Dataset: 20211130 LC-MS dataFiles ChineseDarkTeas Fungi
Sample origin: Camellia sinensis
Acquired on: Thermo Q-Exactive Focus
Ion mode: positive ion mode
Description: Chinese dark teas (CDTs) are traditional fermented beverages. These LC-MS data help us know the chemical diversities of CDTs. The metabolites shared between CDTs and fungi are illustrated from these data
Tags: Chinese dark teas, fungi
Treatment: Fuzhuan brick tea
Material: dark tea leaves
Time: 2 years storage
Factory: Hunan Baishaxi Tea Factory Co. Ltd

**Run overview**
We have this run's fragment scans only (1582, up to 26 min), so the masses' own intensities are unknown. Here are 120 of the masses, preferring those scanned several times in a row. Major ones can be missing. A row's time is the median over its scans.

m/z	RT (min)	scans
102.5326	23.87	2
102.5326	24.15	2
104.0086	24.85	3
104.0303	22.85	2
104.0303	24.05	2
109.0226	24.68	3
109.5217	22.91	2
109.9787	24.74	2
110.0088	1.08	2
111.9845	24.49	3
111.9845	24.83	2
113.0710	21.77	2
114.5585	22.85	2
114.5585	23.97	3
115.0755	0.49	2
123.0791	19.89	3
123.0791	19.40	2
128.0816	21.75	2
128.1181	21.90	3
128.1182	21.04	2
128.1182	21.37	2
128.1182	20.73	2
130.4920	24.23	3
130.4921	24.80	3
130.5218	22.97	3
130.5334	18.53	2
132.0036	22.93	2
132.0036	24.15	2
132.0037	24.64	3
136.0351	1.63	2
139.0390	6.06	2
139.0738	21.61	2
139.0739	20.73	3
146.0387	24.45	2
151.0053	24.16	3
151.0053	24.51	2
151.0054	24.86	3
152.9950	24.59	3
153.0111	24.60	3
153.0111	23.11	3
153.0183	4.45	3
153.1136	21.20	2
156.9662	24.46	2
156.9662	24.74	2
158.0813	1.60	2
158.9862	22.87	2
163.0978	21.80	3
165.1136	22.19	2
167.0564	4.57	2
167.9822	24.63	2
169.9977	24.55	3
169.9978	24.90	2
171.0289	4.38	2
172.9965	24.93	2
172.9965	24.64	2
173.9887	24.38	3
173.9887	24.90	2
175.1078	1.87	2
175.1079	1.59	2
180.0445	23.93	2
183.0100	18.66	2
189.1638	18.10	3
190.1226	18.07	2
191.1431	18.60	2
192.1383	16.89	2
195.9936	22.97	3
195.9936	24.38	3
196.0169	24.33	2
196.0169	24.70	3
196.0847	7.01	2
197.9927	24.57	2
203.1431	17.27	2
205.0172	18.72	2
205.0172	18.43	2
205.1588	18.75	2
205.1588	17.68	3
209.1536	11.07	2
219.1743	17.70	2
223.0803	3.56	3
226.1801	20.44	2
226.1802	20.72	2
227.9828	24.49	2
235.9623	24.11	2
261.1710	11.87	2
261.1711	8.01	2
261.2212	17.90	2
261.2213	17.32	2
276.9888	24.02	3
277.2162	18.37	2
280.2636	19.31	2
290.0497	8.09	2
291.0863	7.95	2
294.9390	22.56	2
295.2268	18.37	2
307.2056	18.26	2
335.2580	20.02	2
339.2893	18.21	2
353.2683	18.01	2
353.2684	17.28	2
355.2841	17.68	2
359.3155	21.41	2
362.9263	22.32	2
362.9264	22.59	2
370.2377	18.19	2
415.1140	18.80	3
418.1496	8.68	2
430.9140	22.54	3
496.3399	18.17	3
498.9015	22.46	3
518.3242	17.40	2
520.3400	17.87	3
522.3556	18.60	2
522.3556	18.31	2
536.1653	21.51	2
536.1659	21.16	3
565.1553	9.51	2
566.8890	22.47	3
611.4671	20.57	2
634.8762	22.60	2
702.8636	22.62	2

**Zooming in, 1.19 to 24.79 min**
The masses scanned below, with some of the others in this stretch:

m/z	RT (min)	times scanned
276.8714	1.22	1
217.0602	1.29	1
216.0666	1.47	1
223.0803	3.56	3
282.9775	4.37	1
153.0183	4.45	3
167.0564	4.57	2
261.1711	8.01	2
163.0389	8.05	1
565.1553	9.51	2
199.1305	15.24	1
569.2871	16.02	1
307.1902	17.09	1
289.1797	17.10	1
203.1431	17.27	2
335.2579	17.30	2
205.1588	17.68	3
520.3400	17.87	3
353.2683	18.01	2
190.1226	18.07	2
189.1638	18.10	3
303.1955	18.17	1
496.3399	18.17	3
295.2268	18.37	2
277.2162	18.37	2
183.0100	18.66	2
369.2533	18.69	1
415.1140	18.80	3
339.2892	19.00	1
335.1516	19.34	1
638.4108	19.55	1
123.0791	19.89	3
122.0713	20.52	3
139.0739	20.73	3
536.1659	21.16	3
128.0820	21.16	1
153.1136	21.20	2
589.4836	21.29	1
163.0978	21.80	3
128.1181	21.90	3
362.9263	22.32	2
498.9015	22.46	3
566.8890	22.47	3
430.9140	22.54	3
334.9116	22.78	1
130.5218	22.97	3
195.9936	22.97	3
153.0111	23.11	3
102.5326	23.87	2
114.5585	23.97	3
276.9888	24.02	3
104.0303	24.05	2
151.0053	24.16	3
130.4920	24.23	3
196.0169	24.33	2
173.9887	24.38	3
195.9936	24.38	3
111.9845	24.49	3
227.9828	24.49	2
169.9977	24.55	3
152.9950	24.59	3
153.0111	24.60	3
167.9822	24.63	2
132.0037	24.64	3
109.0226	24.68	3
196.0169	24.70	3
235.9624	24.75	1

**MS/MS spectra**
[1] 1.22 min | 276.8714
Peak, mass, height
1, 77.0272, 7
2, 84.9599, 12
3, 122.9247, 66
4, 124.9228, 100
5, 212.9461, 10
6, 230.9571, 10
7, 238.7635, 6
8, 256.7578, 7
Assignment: Reads as inorganic or metal-containing ion. (p = 0.65)

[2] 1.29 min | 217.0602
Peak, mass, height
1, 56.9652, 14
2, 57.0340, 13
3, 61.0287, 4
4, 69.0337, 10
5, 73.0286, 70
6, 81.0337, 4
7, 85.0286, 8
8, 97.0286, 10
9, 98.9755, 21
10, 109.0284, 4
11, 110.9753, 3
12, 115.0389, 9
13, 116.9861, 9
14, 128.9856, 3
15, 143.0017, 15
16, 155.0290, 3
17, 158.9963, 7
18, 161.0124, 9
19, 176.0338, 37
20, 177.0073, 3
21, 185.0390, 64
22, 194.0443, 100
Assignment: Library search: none. No confident formula. Small ions: 115.0389 C5H7O3+, 97.0286 C5H5O2+, 85.0286 C4H5O2+, 73.0286 C3H5O2+, 69.0337 C4H5O+, 57.0340 C3H5O+.

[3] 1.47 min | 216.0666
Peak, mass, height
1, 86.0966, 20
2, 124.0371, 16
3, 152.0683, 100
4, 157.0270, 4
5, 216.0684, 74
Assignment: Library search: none. Candidate ion formulas, none certain: C7H15NNaO3S+, score 0.11.

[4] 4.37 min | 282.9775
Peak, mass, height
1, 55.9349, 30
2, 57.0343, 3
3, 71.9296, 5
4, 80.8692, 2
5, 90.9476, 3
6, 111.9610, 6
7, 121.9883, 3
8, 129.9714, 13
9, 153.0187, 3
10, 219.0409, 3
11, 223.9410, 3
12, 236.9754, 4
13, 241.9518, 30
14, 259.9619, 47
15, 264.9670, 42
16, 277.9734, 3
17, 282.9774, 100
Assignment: Reads as inorganic or metal-containing ion. (p = 0.80)

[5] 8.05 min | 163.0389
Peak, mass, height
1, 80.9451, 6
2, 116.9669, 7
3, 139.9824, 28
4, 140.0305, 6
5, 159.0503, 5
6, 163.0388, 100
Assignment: Best ion formula, uncertain: C9H7O3+.

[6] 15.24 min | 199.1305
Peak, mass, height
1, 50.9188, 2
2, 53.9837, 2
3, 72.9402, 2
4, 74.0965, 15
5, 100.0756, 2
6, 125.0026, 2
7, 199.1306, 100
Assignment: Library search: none. No confident formula. Small ions: 74.0965 C4H12N+.

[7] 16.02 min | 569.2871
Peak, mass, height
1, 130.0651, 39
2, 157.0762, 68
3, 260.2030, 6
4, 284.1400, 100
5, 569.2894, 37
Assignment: Tentatively Eurocristatine, CC(C)C1NC(=O)C2CC3(C45CC6C(=O)NC(C(C)C)C(=O)N6C4Nc4ccccc45)c4ccccc4NC3N2C1=O or a related isomer (C32H36N6O4, [M+H]+). (p = 0.68). Class: Indoles and derivatives.
Annotated peaks: 130.0651: C9H8N+; 157.0762: C10H9N2+; 284.1400: C16H18N3O2+; 569.2894: C32H37N6O4+ (precursor)

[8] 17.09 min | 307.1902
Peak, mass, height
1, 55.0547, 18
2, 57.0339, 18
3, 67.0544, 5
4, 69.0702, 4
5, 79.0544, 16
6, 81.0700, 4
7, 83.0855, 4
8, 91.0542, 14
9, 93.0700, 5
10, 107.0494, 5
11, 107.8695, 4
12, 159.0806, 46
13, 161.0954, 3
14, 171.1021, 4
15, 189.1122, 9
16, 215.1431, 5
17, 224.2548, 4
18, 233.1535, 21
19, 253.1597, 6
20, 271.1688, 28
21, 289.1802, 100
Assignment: Tentatively the lipid FA 18:5;O2 (C18H26O4, [M+H]+). (p = 0.55).
Annotated peaks: 55.0547: C4H7+; 57.0339: C3H5O+; 67.0544: C5H7+; 69.0702: C5H9+; 79.0544: C6H7+; 81.0700: C6H9+; 91.0542: C7H7+; 93.0700: C7H9+; 107.0494: C7H7O+; 159.0806: C11H11O+; 171.1021: C9H15O3+; 189.1122: C9H17O4+; 215.1431: C15H19O+; 233.1535: C15H21O2+; 253.1597: C18H21O+; 271.1688: C18H23O2+; 289.1802: C18H25O3+

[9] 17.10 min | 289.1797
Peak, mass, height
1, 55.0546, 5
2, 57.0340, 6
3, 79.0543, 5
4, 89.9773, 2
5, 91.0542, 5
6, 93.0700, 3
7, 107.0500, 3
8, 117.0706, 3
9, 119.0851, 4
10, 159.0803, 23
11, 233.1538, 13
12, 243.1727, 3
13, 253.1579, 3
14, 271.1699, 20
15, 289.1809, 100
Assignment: Appears at about the same time as scan 8, and the two masses fit one molecule, C18H26O4, as [M+H]+ there and [M+H-H2O]+ here. So this ion is probably C18H25O3+.
Annotated peaks: 55.0546: C4H7+; 57.0340: C3H5O+; 79.0543: C6H7+; 91.0542: C7H7+; 93.0700: C7H9+; 107.0500: C7H7O+; 117.0706: C9H9+; 119.0851: C9H11+; 159.0803: C11H11O+; 233.1538: C15H21O2+; 271.1699: C18H23O2+; 289.1809: C18H25O3+ (precursor)

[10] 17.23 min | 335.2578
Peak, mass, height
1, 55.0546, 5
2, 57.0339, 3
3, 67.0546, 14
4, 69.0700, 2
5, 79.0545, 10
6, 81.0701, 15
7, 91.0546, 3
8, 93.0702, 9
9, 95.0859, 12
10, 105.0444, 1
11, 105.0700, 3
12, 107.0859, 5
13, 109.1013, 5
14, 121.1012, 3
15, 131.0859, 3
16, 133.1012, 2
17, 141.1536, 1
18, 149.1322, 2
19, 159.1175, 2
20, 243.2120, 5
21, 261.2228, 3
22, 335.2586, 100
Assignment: Tentatively the lipid MG 18:3 (C21H36O4, [M+H-H2O]+). (p = 0.68).
Annotated peaks: 55.0546: C4H7+; 57.0339: C3H5O+; 67.0546: C5H7+; 69.0700: C5H9+; 79.0545: C6H7+; 81.0701: C6H9+; 91.0546: C7H7+; 93.0702: C7H9+; 95.0859: C7H11+; 105.0700: C8H9+; 107.0859: C8H11+; 109.1013: C8H13+; 121.1012: C9H13+; 131.0859: C10H11+; 133.1012: C10H13+; 149.1322: C11H17+; 159.1175: C12H15+; 243.2120: C18H27+; 335.2586: C21H35O3+ (precursor)

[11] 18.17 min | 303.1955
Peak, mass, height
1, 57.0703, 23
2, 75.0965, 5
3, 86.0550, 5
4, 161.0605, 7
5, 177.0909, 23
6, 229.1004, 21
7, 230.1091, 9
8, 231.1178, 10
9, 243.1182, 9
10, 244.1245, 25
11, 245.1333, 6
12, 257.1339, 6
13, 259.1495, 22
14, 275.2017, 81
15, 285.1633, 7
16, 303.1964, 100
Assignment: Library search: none. No confident formula. Losses from the precursor: CO to 275.2017. Small ions: 57.0703 C4H9+.

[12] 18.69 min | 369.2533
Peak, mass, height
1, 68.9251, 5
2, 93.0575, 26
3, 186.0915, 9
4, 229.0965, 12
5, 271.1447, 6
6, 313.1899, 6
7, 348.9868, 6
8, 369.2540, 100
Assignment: [M+H]+ of C23H32N2O2; best candidate, uncertain: 1-tert-butyl-3-[4-phenoxy-2,6-di(propan-2-yl)phenyl]urea, CC(C)c1cc(Oc2ccccc2)cc(C(C)C)c1NC(=O)NC(C)(C)C. (p = 0.52). Class: Benzene and substituted derivatives.
Chance of each structure for C23H32N2O2 [M+H]+: 1-tert-butyl-3-[4-phenoxy-2,6-di(propan-2-yl)phenyl]urea, CC(C)c1cc(Oc2ccccc2)cc(C(C)C)c1NC(=O)NC(C)(C)C 0.52; other 0.48
Annotated peaks: 93.0575: C6H7N+•; 186.0915: C12H12NO+; 271.1447: C16H19N2O2+; 369.2540: C23H33N2O2+ (precursor)

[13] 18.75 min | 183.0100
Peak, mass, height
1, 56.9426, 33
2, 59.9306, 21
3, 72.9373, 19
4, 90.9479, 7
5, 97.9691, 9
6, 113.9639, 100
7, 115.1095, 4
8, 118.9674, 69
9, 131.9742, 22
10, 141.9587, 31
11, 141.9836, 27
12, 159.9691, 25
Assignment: Reads as inorganic or metal-containing ion. (p = 0.80)

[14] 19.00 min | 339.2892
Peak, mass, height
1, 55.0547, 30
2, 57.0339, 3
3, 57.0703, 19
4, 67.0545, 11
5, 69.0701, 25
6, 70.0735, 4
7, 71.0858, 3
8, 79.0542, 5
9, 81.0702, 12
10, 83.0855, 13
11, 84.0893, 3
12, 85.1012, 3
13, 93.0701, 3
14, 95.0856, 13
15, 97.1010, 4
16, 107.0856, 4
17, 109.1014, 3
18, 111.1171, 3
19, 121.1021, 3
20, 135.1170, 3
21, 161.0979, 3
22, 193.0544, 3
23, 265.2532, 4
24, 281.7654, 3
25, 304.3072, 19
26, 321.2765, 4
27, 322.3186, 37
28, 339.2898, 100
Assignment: The ion is C21H39O3+. (p = 0.96).
Annotated peaks: 55.0547: C4H7+; 57.0339: C3H5O+; 57.0703: C4H9+; 67.0545: C5H7+; 69.0701: C5H9+; 71.0858: C5H11+; 79.0542: C6H7+; 81.0702: C6H9+; 83.0855: C6H11+; 85.1012: C6H13+; 93.0701: C7H9+; 95.0856: C7H11+; 97.1010: C7H13+; 107.0856: C8H11+; 109.1014: C8H13+; 111.1171: C8H15+; 121.1021: C9H13+; 135.1170: C10H15+; 265.2532: C18H33O+; 339.2898: C21H39O3+ (precursor)

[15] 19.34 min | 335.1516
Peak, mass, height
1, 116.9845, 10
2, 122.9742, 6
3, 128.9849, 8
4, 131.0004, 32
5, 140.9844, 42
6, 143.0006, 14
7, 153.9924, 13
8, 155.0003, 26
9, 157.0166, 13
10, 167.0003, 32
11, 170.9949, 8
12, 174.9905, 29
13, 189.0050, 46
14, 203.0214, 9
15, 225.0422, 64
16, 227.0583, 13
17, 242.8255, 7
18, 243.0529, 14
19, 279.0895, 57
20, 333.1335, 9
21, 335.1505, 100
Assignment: Probably not a sample metabolite as such: nickel adduct ion, NiC18H29O2+. (p = 0.52)

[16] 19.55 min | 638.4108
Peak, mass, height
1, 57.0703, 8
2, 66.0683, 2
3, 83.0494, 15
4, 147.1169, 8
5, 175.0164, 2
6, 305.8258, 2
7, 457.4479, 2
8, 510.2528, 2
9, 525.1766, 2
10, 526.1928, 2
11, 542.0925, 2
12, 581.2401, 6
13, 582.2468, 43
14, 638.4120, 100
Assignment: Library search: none. No confident formula. Small ions: 147.1169 C11H15+, 83.0494 C5H7O+, 57.0703 C4H9+.

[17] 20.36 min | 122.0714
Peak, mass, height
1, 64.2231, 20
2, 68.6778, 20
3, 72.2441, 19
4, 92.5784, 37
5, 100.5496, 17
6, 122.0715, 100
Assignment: The ion is C6H8N3+. A better scan would help confirm this.

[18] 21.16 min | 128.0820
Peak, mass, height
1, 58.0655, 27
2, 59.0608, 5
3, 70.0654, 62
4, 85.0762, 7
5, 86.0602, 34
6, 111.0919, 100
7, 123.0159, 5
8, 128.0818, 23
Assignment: Best ion formula, uncertain: C5H10N3O+. (p = 0.80).
Annotated peaks: 58.0655: C3H8N+; 59.0608: C2H7N2+; 70.0654: C4H8N+; 85.0762: C4H9N2+; 86.0602: C4H8NO+; 128.0818: C5H10N3O+ (precursor)

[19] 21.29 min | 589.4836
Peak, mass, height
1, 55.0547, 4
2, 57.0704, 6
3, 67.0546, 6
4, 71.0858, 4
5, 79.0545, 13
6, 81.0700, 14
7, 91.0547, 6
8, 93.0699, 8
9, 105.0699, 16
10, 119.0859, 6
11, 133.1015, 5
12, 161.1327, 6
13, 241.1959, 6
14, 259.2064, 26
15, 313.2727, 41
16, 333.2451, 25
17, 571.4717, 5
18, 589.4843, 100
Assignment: The ion is C37H65O5+. (p = 0.99). Class: Glycerolipids.
Annotated peaks: 55.0547: C4H7+; 57.0704: C4H9+; 67.0546: C5H7+; 71.0858: C5H11+; 79.0545: C6H7+; 81.0700: C6H9+; 91.0547: C7H7+; 93.0699: C7H9+; 105.0699: C8H9+; 119.0859: C9H11+; 133.1015: C10H13+; 161.1327: C12H17+; 241.1959: C18H25+; 259.2064: C18H27O+; 571.4717: C37H63O4+; 589.4843: C37H65O5+ (precursor)

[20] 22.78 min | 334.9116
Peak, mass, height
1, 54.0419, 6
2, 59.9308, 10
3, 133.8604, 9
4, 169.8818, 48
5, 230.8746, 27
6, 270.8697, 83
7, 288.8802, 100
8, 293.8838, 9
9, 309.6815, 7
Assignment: Reads as inorganic or metal-containing ion. (p = 0.80)

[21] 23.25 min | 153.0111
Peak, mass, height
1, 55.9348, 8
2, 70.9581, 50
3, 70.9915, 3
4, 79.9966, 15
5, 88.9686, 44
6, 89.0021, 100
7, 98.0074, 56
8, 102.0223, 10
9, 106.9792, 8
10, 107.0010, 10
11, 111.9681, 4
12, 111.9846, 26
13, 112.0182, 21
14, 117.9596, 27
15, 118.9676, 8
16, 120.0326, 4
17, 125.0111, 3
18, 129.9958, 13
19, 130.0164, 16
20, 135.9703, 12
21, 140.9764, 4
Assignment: Reads as inorganic or metal-containing ion. A better scan would help confirm this. (p = 0.78)

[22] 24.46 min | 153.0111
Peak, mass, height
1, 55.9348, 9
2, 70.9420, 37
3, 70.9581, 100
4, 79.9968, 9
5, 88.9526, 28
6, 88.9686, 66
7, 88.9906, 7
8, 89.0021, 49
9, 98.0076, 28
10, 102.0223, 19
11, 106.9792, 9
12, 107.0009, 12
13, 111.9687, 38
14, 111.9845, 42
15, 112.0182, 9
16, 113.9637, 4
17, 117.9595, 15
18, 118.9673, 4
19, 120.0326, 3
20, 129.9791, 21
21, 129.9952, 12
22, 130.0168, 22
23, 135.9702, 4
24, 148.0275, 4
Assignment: Reads as inorganic or metal-containing ion. (p = 0.80)

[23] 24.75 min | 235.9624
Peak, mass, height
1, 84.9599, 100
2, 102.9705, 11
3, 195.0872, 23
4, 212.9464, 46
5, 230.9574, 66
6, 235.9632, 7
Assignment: Reads as inorganic or metal-containing ion. (p = 0.80)

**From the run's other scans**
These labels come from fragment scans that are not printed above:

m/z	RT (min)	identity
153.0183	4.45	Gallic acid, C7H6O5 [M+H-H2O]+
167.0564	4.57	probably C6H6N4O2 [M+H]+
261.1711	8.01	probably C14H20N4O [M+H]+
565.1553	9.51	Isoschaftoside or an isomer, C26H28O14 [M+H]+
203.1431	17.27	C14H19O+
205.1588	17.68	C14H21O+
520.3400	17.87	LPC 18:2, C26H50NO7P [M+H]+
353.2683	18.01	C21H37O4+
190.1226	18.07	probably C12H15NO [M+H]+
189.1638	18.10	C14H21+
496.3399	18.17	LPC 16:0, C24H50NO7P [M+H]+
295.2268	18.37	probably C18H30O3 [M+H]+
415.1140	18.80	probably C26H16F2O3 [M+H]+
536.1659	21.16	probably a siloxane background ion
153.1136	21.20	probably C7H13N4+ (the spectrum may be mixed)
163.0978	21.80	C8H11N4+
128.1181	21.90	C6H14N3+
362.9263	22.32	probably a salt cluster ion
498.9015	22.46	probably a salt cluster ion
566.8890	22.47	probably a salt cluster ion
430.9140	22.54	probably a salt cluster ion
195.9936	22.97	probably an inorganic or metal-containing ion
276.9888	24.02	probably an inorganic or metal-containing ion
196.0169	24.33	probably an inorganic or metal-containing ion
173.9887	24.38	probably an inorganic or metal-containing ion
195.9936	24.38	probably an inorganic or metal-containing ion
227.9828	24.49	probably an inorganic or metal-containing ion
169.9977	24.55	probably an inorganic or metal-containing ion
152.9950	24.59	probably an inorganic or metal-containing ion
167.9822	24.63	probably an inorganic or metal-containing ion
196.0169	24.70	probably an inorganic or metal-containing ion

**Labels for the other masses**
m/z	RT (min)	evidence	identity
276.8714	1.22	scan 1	probably an inorganic or metal-containing ion
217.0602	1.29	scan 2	unknown
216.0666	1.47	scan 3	unknown
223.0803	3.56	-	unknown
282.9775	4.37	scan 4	probably an inorganic or metal-containing ion
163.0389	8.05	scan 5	tentatively C9H7O3+
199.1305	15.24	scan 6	unknown
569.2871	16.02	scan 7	tentatively Eurocristatine or an isomer, C32H36N6O4 [M+H]+
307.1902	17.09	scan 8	tentatively FA 18:5;O2, C18H26O4 [M+H]+
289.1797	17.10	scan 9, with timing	probably [M+H-H2O]+ of the molecule that gives 307.1902 (tentatively FA 18:5;O2)
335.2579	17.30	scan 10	tentatively MG 18:3, C21H36O4 [M+H-H2O]+
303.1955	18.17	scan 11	unknown
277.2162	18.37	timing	probably [M+H-H2O]+ of the molecule that gives 295.2268 (C18H30O3)
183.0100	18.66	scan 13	probably an inorganic or metal-containing ion
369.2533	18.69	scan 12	tentatively 1-tert-butyl-3-[4-phenoxy-2,6-di(propan-2-yl)phenyl]urea, C23H32N2O2 [M+H]+
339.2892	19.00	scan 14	C21H39O3+
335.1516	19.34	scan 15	probably a nickel adduct ion
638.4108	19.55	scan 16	unknown
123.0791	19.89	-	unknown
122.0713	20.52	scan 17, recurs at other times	probably C6H8N3+ (perhaps background, or a peak's tail)
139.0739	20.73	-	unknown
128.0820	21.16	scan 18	tentatively C5H10N3O+
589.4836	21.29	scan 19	C37H65O5+
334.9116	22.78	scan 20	probably an inorganic or metal-containing ion
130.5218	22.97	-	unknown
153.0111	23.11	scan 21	probably an inorganic or metal-containing ion
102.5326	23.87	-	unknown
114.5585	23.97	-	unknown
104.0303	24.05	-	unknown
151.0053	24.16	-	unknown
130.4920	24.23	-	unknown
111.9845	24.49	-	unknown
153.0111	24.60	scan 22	probably an inorganic or metal-containing ion
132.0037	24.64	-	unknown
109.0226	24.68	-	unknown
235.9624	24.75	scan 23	probably an inorganic or metal-containing ion

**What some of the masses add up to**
- At 17.09 min, 2 masses probably come from one molecule, tentatively FA 18:5;O2 (C18H26O4): 307.1902 [M+H]+ and 289.1797 [M+H-H2O]+.
- At 18.37 min, 2 masses probably come from one molecule, C18H30O3: 295.2268 [M+H]+ and 277.2162 [M+H-H2O]+.